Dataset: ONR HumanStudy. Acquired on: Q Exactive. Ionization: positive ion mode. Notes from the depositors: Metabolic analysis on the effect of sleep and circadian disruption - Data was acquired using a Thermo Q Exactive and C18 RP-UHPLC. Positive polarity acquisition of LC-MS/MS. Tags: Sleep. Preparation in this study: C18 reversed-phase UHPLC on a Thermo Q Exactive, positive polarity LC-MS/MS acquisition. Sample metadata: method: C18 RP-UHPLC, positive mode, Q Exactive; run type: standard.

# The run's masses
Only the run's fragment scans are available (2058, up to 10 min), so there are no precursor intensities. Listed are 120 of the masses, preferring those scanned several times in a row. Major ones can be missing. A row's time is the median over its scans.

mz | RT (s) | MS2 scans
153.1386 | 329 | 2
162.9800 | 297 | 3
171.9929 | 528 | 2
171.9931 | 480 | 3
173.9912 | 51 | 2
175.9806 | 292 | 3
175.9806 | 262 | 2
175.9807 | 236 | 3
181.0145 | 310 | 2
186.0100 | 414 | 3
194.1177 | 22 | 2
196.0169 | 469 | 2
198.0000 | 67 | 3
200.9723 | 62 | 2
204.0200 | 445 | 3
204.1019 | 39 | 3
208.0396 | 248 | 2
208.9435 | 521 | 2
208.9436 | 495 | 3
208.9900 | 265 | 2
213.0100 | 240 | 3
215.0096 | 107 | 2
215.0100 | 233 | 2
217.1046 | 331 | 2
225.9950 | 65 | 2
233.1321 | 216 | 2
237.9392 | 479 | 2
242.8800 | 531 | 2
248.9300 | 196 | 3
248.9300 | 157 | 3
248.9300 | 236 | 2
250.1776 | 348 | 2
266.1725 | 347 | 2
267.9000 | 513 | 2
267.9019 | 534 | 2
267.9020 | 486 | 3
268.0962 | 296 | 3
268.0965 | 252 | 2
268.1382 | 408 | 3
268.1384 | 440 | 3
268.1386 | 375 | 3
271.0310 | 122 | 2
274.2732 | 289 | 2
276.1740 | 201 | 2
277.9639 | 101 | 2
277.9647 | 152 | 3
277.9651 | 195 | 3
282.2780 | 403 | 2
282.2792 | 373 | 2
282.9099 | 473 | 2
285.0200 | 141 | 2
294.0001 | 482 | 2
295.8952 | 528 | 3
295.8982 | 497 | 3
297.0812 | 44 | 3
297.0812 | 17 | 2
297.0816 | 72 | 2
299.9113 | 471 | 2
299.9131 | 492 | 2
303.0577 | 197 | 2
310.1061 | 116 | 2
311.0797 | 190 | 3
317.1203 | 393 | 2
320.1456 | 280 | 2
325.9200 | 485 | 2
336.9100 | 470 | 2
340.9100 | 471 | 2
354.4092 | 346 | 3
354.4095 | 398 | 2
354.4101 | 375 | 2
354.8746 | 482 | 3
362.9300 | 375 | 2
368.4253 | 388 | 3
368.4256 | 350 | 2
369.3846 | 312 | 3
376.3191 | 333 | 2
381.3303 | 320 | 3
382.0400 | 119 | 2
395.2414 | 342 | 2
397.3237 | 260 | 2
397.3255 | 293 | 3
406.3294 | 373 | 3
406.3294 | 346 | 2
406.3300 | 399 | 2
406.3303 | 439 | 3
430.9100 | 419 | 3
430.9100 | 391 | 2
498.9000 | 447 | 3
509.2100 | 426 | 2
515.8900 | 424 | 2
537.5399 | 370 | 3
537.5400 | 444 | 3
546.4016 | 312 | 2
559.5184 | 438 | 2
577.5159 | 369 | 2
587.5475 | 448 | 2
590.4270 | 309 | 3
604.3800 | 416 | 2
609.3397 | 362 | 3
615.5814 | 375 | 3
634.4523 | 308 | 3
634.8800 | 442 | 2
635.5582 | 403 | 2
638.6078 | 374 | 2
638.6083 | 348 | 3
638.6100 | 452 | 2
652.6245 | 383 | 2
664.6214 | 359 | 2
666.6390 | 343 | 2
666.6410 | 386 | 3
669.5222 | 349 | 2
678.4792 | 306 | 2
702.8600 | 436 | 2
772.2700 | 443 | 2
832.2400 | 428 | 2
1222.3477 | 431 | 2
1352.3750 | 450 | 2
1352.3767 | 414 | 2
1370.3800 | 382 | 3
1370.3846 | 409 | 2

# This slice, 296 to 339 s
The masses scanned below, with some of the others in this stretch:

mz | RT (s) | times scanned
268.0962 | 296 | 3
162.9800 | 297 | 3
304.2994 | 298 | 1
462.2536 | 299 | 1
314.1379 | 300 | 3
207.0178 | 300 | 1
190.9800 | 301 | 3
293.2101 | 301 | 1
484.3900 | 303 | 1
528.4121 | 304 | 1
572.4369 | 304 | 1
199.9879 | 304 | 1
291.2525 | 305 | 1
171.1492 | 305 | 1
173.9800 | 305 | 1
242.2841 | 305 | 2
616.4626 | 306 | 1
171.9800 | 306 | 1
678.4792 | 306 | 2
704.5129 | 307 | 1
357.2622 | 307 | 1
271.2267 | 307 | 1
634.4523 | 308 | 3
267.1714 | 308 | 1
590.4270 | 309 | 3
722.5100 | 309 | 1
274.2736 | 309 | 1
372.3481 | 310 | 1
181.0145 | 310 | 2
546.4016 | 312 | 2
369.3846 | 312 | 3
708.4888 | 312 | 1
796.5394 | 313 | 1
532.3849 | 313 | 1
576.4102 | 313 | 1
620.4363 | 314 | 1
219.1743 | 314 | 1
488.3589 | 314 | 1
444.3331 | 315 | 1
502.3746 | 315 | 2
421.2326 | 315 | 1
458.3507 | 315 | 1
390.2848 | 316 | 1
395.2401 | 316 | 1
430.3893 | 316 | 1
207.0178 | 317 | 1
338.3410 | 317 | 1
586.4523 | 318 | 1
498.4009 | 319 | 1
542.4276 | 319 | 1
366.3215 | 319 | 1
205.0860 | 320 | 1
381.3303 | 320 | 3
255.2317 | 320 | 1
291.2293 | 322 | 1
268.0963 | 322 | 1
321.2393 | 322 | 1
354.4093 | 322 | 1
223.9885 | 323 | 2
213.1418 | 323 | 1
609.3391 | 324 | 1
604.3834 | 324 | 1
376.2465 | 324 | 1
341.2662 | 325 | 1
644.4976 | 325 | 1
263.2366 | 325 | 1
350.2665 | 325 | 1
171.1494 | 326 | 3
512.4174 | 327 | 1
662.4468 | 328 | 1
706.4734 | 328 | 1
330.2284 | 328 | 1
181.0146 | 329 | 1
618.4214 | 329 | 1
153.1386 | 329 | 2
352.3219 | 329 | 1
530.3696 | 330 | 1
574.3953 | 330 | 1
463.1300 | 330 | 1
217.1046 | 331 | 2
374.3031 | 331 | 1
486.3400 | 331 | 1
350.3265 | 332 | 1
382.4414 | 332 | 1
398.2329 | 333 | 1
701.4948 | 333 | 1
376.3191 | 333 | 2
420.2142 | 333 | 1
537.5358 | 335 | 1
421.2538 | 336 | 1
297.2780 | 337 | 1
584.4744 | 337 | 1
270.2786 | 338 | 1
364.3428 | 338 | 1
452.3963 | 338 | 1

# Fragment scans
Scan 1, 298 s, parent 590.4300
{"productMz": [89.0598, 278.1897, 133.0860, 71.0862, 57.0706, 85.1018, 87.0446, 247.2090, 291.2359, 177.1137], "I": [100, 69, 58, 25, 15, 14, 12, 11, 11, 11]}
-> Ion formula C31H60NO9+; adduct and structure open. Estimated probability 1.00. Likely class: Phenol ethers.
Annotated peaks:
  278.1897: C20H24N+
  87.0446: C4H7O2+
  85.1018: C6H13+
  71.0862: C5H11+
  57.0706: C4H9+

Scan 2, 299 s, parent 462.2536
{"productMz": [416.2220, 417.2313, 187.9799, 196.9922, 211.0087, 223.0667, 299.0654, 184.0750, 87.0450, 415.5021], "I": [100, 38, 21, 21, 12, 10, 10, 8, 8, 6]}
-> Neutral losses: CH3NO to 417.2313. No formula scored well. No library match.

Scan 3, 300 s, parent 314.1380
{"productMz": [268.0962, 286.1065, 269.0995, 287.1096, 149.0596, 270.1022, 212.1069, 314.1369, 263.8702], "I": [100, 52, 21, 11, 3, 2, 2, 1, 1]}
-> [M+H]+ of C18H19NO4: Coumarin 314, CCOC(=O)c1cc2cc3c4c(c2oc1=O)CCCN4CCC3, or an isomer much like it. Estimated probability 0.92.
Annotated peaks:
  314.1369: C18H20NO4+ (precursor)
  286.1065: C16H16NO4+ loss of C2H4
  268.0962: C16H14NO3+ loss of C2H6O
Candidates for C18H19NO4 [M+H]+, with the chance of each:
  Coumarin 314, CCOC(=O)c1cc2cc3c4c(c2oc1=O)CCCN4CCC3 (48%)
  none of these (52%)

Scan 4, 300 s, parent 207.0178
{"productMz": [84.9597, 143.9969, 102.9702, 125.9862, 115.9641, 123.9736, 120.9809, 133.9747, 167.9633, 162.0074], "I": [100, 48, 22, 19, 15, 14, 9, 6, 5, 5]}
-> Likely inorganic or metal-containing ion. Estimated probability 0.80.

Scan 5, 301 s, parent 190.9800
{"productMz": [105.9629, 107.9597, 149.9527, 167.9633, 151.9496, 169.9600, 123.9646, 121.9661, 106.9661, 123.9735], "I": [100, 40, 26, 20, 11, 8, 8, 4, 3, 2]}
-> Likely inorganic or metal-containing ion. Estimated probability 0.80.

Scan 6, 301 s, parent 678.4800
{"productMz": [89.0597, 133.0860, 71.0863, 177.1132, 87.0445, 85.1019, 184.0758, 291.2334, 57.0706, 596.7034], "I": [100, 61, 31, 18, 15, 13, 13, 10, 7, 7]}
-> C35H68NO11+; most likely C35H64O11 as [M+NH4]+. No structure assigned. Estimated probability 0.92.
Annotated peaks:
  291.2334: C19H31O2+
  184.0758: C12H10NO+
  177.1132: C8H17O4+
  133.0860: C6H13O3+
  89.0597: C4H9O2+
  87.0445: C4H7O2+
  85.1019: C6H13+
  71.0863: C5H11+
  57.0706: C4H9+
Candidates for C35H64O11 [M+NH4]+, with the chance of each:
  CCCCCCCCCc1ccc(OCCOCCOCCOCCOCCOCCOCCOCCOCCOCCO)cc1 (49%)
  CCCCCCC(C)(C)c1ccc(OCCOCCOCCOCCOCCOCCOCCOCCOCCOCCO)cc1 (6%)
  CCCCCCCCCc1ccccc1OCCOCCOCCOCCOCCOCCOCCOCCOCCOCCO (4%)
  CC(C)C(C)CC(C)(C)c1ccc(OCCOCCOCCOCCOCCOCCOCCOCCOCCOCCO)cc1 (4%)
  none of these (37%)

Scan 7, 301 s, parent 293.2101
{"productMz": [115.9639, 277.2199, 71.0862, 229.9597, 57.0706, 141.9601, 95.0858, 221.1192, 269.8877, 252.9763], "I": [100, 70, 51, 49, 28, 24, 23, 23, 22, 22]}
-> No formula scored well. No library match.

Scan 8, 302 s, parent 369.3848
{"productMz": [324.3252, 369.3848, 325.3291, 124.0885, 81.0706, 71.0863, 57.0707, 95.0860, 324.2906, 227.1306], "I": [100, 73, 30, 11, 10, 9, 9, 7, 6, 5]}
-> C23H49N2O+; most likely C23H48N2O as [M+H]+. No structure assigned. Estimated probability 0.91.
Annotated peaks:
  369.3848: C23H49N2O+ (precursor)
  324.3252: C21H42NO+ loss of C2H7N
  95.0860: C7H11+
  81.0706: C6H9+
  71.0863: C5H11+
  57.0707: C4H9+
Candidates for C23H48N2O [M+H]+, with the chance of each:
  Stearamidopropyl dimethylamine, CCCCCCCCCCCCCCCCCC(=O)NCCCN(C)C (54%)
  N-[3-(dimethylamino)propyl]-16-methylheptadecanamide, CC(C)CCCCCCCCCCCCCCC(=O)NCCCN(C)C (3%)
  none of these (43%)

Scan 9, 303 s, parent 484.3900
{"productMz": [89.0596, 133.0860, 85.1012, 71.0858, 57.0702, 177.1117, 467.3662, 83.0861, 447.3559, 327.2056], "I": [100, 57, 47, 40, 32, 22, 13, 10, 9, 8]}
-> Neutral losses: NH3 to 467.3662. No formula scored well. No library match.

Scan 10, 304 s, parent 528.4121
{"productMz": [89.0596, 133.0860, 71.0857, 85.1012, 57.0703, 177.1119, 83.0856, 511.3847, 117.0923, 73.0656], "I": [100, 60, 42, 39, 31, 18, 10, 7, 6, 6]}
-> Tentatively CCCCCCCCCCOCCOCCOCCOCCOCCOCCOCCOCCO or a related isomer (C26H54O9, [M+NH4]+). Estimated probability 0.53.
Annotated peaks:
  511.3847: C26H55O9+ loss of NH3
  177.1119: C8H17O4+
  133.0860: C6H13O3+
  89.0596: C4H9O2+
  85.1012: C6H13+
  83.0856: C6H11+
  73.0656: C4H9O+
  71.0857: C5H11+
  57.0703: C4H9+
Candidates for C26H54O9 [M+NH4]+, with the chance of each:
  CCCCCCCCCCOCCOCCOCCOCCOCCOCCOCCOCCO (41%)
  none of these (59%)

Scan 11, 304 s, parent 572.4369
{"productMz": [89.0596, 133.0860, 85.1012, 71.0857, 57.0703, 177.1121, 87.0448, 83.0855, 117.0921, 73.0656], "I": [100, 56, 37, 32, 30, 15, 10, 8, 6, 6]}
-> Tentatively CCCCCCCCCCOCCOCCOCCOCCOCCOCCOCCOCCOCCO or a related isomer (C28H58O10, [M+NH4]+). Estimated probability 0.53.
Annotated peaks:
  177.1121: C8H17O4+
  133.0860: C6H13O3+
  117.0921: C6H13O2+
  89.0596: C4H9O2+
  87.0448: C4H7O2+
  85.1012: C6H13+
  83.0855: C6H11+
  73.0656: C4H9O+
  71.0857: C5H11+
  57.0703: C4H9+
Candidates for C28H58O10 [M+NH4]+, with the chance of each:
  CCCCCCCCCCOCCOCCOCCOCCOCCOCCOCCOCCOCCO (46%)
  CC(C)CCCCCCCOCCOCCOCCOCCOCCOCCOCCOCCOCCO (4%)
  none of these (50%)

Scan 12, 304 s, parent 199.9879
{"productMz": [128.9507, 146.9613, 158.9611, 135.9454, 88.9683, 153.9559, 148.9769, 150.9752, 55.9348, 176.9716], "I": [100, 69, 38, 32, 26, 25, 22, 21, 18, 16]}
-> Likely inorganic or metal-containing ion. Estimated probability 0.80.

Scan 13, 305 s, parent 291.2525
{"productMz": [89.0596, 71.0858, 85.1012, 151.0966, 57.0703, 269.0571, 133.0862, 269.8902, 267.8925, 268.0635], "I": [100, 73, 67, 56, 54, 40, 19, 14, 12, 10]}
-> Tentatively 2-[2-(2-decoxyethoxy)ethoxy]ethanol, CCCCCCCCCCOCCOCCOCCO or a related isomer (C16H34O4, [M+H]+). Estimated probability 0.51. Likely class: Organooxygen compounds.
Annotated peaks:
  151.0966: C6H15O4+ loss of C10H20
  85.1012: C6H13+
  71.0858: C5H11+
  57.0703: C4H9+

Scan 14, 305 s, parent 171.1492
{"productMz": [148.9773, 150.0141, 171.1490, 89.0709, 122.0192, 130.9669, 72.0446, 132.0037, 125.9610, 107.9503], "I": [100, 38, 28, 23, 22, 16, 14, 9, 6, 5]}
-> Ion formula probably C9H19N2O+. This scan alone may not settle the call. Some main peaks are unassigned, so the spectrum may be mixed.

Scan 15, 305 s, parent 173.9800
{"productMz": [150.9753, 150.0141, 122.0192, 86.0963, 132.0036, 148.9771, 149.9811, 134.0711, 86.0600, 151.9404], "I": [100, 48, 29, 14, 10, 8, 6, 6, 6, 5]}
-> No formula scored well. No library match.

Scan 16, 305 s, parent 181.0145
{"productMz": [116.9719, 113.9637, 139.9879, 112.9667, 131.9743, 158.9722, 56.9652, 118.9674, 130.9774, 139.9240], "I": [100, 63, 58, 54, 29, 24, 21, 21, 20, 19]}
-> Likely inorganic or metal-containing ion. Estimated probability 0.80.

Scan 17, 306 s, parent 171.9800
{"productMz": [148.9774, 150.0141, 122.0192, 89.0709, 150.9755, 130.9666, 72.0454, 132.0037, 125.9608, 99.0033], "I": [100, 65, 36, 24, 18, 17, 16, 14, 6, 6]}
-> Likely inorganic or metal-containing ion. Estimated probability 0.80.

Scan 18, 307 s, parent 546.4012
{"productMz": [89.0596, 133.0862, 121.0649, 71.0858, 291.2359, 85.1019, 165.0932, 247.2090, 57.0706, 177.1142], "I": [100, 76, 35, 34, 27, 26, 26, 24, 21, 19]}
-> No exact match. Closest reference: Nonoxynol-9, CCCCCCCCCc1ccc(OCCOCCOCCOCCOCCOCCOCCOCCOCCO)cc1 ([M+NH4]+ 634.4525), shifted by -88.0524 (-C4H8O2). Formula C29H52O8, [M+NH4]+. The link is tentative.
Annotated peaks:
  121.0649: C8H9O+
  85.1019: C6H13+
  71.0858: C5H11+
  57.0706: C4H9+

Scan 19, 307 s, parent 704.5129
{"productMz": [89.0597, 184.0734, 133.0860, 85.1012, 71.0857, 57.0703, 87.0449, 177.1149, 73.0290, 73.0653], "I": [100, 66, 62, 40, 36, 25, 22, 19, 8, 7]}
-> No formula scored well. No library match.

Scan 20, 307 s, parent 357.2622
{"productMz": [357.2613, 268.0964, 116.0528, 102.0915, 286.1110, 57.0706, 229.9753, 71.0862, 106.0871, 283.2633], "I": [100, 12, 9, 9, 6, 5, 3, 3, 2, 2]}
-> Neutral losses: C2H2O3 to 283.2633. No formula scored well. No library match.

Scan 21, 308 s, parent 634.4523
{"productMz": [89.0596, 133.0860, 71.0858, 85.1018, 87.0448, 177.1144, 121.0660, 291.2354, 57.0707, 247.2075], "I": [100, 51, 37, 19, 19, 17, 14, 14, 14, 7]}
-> Level 3: C33H60O10 | [M+NH4]+ | Nonoxynol-9 or isomer | CCCCCCCCCc1ccc(OCCOCCOCCOCCOCCOCCOCCOCCOCCO)cc1.
Annotated peaks:
  177.1144: C11H15NO+•
  133.0860: C6H13O3+
  89.0596: C4H9O2+
  87.0448: C4H7O2+
  85.1018: C6H13+
  71.0858: C5H11+
  57.0707: C4H9+

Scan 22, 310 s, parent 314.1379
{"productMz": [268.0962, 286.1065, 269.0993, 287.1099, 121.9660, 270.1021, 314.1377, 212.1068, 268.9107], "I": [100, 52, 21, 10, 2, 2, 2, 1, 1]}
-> [M+H]+ of C18H19NO4: Coumarin 314, CCOC(=O)c1cc2cc3c4c(c2oc1=O)CCCN4CCC3, or an isomer much like it. Estimated probability 0.92.
Annotated peaks:
  314.1377: C18H20NO4+ (precursor)
  286.1065: C16H16NO4+ loss of C2H4
  268.0962: C16H14NO3+ loss of C2H6O
Candidates for C18H19NO4 [M+H]+, with the chance of each:
  Coumarin 314, CCOC(=O)c1cc2cc3c4c(c2oc1=O)CCCN4CCC3 (48%)
  none of these (52%)

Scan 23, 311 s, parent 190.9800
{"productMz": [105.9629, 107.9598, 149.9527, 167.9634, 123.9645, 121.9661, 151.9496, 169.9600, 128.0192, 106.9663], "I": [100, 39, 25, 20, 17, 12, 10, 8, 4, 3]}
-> Likely inorganic or metal-containing ion. Estimated probability 0.80.

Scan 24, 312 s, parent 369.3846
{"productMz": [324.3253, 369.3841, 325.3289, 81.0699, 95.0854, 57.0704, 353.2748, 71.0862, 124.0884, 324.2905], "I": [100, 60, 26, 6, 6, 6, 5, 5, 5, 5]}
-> C23H49N2O+; most likely C23H48N2O as [M+H]+. No structure assigned. Estimated probability 0.94.
Annotated peaks:
  369.3841: C23H49N2O+ (precursor)
  324.3253: C21H42NO+ loss of C2H7N
  95.0854: C7H11+
  81.0699: C6H9+
  71.0862: C5H11+
  57.0704: C4H9+
Candidates for C23H48N2O [M+H]+, with the chance of each:
  Stearamidopropyl dimethylamine, CCCCCCCCCCCCCCCCCC(=O)NCCCN(C)C (56%)
  N-[3-(dimethylamino)propyl]-16-methylheptadecanamide, CC(C)CCCCCCCCCCCCCCC(=O)NCCCN(C)C (3%)
  none of these (41%)

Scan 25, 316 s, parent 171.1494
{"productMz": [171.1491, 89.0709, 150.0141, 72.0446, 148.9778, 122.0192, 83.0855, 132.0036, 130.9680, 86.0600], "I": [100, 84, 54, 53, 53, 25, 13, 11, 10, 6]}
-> Ion formula C9H19N2O+; adduct and structure open. This scan alone may not settle the call.

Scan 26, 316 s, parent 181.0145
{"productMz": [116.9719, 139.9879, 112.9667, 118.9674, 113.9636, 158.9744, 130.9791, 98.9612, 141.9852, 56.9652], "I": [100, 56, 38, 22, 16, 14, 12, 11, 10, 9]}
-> Likely inorganic or metal-containing ion. Estimated probability 0.80.

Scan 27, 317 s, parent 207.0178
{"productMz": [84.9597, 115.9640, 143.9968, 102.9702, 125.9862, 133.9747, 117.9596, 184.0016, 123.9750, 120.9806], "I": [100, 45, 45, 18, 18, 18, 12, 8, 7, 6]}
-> Likely inorganic or metal-containing ion. Estimated probability 0.80.

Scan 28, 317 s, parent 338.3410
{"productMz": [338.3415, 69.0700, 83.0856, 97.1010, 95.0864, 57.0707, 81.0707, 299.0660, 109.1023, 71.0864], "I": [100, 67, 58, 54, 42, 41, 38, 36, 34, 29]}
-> Tentatively the lipid FA 22:1 amide (C22H43NO, [M+H]+). Estimated probability 0.55.
Annotated peaks:
  338.3415: C22H44NO+ (precursor)
  109.1023: C8H13+
  97.1010: C7H13+
  95.0864: C7H11+
  83.0856: C6H11+
  81.0707: C6H9+
  71.0864: C5H11+
  69.0700: C5H9+
  57.0707: C4H9+

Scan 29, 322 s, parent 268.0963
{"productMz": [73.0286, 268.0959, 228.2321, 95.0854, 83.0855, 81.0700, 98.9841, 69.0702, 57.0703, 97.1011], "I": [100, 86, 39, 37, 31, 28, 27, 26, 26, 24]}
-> Ion formula probably C16H14NO3+. This spectrum alone may not be enough to confirm it.

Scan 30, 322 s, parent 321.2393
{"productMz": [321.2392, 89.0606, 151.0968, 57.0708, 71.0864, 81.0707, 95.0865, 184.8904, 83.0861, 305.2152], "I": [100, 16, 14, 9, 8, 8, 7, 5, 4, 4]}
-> Ion formula probably C18H34NaO3+. This spectrum alone may not be enough to confirm it. Estimated probability 0.71.
Annotated peaks:
  321.2392: C18H34NaO3+ (precursor)
  95.0865: C7H11+
  83.0861: C6H11+
  81.0707: C6H9+
  71.0864: C5H11+
  57.0708: C4H9+

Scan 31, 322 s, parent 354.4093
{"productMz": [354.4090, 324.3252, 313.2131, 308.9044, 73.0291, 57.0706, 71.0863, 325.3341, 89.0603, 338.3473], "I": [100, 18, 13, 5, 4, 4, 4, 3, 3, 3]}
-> No formula scored well. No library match.

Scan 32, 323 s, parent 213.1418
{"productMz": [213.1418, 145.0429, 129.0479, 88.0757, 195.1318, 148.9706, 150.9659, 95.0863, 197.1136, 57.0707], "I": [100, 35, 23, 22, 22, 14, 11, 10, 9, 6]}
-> Neutral losses: H2O to 195.1318. No formula scored well. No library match.

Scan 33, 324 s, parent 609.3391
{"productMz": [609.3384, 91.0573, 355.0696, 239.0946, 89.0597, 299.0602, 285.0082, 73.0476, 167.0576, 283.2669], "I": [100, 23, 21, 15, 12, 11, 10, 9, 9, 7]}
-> Likely siloxane background ion. This scan alone may not settle the call. Estimated probability 0.93.

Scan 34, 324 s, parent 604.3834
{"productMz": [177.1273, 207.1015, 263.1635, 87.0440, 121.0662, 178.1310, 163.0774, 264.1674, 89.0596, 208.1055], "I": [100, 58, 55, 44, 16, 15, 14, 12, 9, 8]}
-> Tentatively Cc1cc(CCC(=O)OCCOCCOCCOC(=O)CCc2cc(C)c(O)c(C(C)(C)C)c2)cc(C(C)(C)C)c1O (C34H50O8, [M+NH4]+). Estimated probability 0.66.
Annotated peaks:
  263.1635: C16H23O3+
  207.1015: C12H15O3+
  177.1273: C12H17O+
  87.0440: C4H7O2+
Candidates for C34H50O8 [M+NH4]+, with the chance of each:
  Cc1cc(CCC(=O)OCCOCCOCCOC(=O)CCc2cc(C)c(O)c(C(C)(C)C)c2)cc(C(C)(C)C)c1O (66%)
  none of these (34%)

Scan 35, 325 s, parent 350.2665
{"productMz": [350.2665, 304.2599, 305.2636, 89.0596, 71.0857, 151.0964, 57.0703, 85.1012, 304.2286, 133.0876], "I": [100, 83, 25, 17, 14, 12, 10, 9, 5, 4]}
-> Ion formula C19H37NNaO3+; adduct and structure open. Another ion of the same compound would help confirm this. Estimated probability 0.98.
Annotated peaks:
  350.2665: C19H37NNaO3+ (precursor)
  304.2599: C18H35NNaO+ loss of CH2O2
  85.1012: C6H13+
  71.0857: C5H11+
  57.0703: C4H9+

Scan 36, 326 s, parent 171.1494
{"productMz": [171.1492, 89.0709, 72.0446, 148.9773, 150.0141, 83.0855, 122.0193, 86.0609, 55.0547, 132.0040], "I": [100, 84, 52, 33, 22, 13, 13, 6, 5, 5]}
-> Tentatively 3-Cyclohexyl-1,1-dimethylurea, CN(C)C(=O)NC1CCCCC1 (C9H18N2O, [M+H]+). Estimated probability 0.62.
Annotated peaks:
  171.1492: C9H19N2O+ (precursor)
  89.0709: C3H9N2O+ loss of C6H10
  86.0609: C4H8NO+ loss of C5H11N
  83.0855: C6H11+ loss of C3H8N2O
  72.0446: C3H6NO+ loss of C6H13N
  55.0547: C4H7+ loss of C5H12N2O
Candidates for C9H18N2O [M+H]+, with the chance of each:
  3-Cyclohexyl-1,1-dimethylurea, CN(C)C(=O)NC1CCCCC1 (62%)
  none of these (38%)

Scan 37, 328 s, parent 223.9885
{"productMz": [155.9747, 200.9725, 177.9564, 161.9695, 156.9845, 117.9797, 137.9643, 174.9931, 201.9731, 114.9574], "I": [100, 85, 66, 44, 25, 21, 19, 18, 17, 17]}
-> Likely inorganic or metal-containing ion. Estimated probability 0.80.

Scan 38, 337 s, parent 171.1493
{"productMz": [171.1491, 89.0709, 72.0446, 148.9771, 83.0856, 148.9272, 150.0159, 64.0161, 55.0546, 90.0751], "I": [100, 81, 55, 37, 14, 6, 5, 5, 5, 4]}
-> Tentatively 3-Cyclohexyl-1,1-dimethylurea, CN(C)C(=O)NC1CCCCC1 (C9H18N2O, [M+H]+). Estimated probability 0.61.
Annotated peaks:
  171.1491: C9H19N2O+ (precursor)
  89.0709: C3H9N2O+ loss of C6H10
  83.0856: C6H11+ loss of C3H8N2O
  72.0446: C3H6NO+ loss of C6H13N
  55.0546: C4H7+ loss of C5H12N2O
Candidates for C9H18N2O [M+H]+, with the chance of each:
  3-Cyclohexyl-1,1-dimethylurea, CN(C)C(=O)NC1CCCCC1 (61%)
  none of these (39%)

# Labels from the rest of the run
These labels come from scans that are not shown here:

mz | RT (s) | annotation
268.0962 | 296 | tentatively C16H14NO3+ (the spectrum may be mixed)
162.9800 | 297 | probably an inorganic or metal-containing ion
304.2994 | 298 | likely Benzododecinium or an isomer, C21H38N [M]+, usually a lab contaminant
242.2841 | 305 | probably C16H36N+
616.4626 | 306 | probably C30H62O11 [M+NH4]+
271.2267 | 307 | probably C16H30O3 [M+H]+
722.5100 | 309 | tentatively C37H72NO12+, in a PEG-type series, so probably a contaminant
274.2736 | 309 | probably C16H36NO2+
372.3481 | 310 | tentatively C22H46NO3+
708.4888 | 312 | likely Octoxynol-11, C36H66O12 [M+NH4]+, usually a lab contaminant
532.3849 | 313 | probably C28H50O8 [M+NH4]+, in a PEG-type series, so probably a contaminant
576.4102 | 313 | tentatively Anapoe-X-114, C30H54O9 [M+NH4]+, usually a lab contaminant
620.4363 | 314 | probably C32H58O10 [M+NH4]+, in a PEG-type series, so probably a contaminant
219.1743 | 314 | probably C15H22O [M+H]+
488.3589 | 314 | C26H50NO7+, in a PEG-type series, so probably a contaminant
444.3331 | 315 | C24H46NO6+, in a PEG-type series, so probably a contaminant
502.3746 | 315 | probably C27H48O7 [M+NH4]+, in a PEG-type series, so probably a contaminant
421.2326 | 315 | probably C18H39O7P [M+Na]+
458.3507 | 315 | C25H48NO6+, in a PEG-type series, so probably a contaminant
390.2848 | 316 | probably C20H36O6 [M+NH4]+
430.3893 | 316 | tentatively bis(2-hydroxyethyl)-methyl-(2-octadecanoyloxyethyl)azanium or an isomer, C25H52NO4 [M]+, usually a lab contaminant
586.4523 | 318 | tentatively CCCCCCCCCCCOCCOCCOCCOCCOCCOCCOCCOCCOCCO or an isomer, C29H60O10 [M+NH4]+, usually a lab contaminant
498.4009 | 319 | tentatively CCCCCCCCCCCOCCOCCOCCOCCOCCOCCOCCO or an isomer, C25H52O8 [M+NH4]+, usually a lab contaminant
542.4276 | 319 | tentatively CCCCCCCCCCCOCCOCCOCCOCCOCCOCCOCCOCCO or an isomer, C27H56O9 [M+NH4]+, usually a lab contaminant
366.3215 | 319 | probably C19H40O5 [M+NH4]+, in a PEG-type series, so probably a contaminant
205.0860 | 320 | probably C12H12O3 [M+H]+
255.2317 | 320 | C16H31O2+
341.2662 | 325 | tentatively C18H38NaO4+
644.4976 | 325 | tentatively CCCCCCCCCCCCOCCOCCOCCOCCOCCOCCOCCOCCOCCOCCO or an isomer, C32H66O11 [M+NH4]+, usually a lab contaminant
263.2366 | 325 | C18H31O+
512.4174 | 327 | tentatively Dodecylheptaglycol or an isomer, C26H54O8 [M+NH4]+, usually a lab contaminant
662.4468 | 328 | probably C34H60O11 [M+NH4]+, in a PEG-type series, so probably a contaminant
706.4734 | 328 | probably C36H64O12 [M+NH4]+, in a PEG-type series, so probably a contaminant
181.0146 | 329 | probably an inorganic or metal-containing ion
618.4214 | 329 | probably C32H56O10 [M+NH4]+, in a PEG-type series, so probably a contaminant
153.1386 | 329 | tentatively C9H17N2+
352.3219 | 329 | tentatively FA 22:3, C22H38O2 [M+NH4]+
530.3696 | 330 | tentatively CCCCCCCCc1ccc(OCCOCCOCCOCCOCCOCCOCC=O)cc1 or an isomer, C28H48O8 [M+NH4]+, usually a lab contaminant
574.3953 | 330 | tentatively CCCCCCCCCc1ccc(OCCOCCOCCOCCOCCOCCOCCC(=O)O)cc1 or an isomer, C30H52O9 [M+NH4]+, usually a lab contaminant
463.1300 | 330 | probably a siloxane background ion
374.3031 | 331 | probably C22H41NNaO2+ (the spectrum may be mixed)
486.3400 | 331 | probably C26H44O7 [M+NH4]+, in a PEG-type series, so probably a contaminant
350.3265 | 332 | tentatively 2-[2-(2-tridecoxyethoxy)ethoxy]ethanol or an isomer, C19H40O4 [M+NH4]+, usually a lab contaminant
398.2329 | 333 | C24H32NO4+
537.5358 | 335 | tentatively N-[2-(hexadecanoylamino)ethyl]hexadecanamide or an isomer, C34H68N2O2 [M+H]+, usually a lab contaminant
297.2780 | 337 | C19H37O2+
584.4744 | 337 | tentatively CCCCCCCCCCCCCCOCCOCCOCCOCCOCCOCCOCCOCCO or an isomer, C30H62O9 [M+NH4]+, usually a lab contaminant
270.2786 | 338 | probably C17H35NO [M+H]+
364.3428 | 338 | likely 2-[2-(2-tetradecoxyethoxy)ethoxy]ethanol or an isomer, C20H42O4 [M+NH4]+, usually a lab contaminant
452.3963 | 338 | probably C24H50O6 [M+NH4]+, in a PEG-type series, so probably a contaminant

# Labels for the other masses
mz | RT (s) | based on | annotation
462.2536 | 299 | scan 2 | unlabelled
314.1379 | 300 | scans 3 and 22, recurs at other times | Coumarin 314 or an isomer, C18H19NO4 [M+H]+, usually a lab contaminant (perhaps background, or a peak's tail)
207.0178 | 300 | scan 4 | probably an inorganic or metal-containing ion
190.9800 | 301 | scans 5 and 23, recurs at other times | probably an inorganic or metal-containing ion (perhaps background, or a peak's tail)
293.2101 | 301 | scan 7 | unlabelled
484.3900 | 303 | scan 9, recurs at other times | unlabelled (perhaps background, or a peak's tail)
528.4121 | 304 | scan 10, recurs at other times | tentatively CCCCCCCCCCOCCOCCOCCOCCOCCOCCOCCOCCO or an isomer, C26H54O9 [M+NH4]+, usually a lab contaminant (perhaps background, or a peak's tail)
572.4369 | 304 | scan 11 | tentatively CCCCCCCCCCOCCOCCOCCOCCOCCOCCOCCOCCOCCO or an isomer, C28H58O10 [M+NH4]+, usually a lab contaminant
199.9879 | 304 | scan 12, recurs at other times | probably an inorganic or metal-containing ion (perhaps background, or a peak's tail)
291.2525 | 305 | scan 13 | tentatively 2-[2-(2-decoxyethoxy)ethoxy]ethanol or an isomer, C16H34O4 [M+H]+, usually a lab contaminant
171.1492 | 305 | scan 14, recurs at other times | tentatively C9H19N2O+ (the spectrum may be mixed) (perhaps background, or a peak's tail)
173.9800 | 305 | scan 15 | unlabelled
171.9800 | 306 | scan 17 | probably an inorganic or metal-containing ion
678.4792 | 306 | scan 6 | probably C35H64O11 [M+NH4]+, in a PEG-type series, so probably a contaminant
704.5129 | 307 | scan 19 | unlabelled
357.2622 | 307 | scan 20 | unlabelled
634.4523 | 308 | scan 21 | tentatively Nonoxynol-9 or an isomer, C33H60O10 [M+NH4]+, usually a lab contaminant
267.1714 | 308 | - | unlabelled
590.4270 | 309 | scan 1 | C31H60NO9+, in a PEG-type series, so probably a contaminant
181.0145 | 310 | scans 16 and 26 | probably an inorganic or metal-containing ion
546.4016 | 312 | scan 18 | probably C29H52O8 [M+NH4]+, in a PEG-type series, so probably a contaminant
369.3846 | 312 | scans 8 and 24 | probably C23H48N2O [M+H]+
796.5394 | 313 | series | probably a PEG-type polymer or detergent, in a series with steps of C2H4O
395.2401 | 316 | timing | probably [M+Na]+ of the molecule that gives 390.2848 (C20H36O6)
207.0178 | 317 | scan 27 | probably an inorganic or metal-containing ion
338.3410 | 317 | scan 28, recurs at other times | tentatively FA 22:1 amide, C22H43NO [M+H]+, usually a lab contaminant (perhaps background, or a peak's tail)
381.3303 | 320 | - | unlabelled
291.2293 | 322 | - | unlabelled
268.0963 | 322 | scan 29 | tentatively C16H14NO3+
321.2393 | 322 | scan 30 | tentatively C18H34NaO3+
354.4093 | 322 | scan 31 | unlabelled
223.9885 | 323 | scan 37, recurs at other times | probably an inorganic or metal-containing ion (perhaps background, or a peak's tail)
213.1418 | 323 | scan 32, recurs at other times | unlabelled (perhaps background, or a peak's tail)
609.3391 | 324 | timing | probably [M+Na]+ of the molecule that gives 604.3834 (C34H50O8), usually a lab contaminant
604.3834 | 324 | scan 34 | tentatively Cc1cc(CCC(=O)OCCOCCOCCOC(=O)CCc2cc(C)c(O)c(C(C)(C)C)c2)cc(C(C)(C)C)c1O, C34H50O8 [M+NH4]+, usually a lab contaminant
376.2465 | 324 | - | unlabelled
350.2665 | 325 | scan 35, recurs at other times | probably C19H37NNaO3+ (perhaps background, or a peak's tail)
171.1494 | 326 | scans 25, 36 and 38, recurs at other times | tentatively 3-Cyclohexyl-1,1-dimethylurea, C9H18N2O [M+H]+ (perhaps background, or a peak's tail)
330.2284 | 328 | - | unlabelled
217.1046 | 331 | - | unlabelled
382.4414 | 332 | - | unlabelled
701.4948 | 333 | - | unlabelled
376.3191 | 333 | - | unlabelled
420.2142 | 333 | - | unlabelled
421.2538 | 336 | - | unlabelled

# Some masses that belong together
- At 316 s, 2 masses probably come from one molecule, C20H36O6: 390.2848 [M+NH4]+ and 395.2401 [M+Na]+.
- At 324 s, 2 masses probably come from one molecule, tentatively Cc1cc(CCC(=O)OCCOCCOCCOC(=O)CCc2cc(C)c(O)c(C(C)(C)C)c2)cc(C(C)(C)C)c1O (C34H50O8), usually a lab contaminant: 604.3834 [M+NH4]+ and 609.3391 [M+Na]+.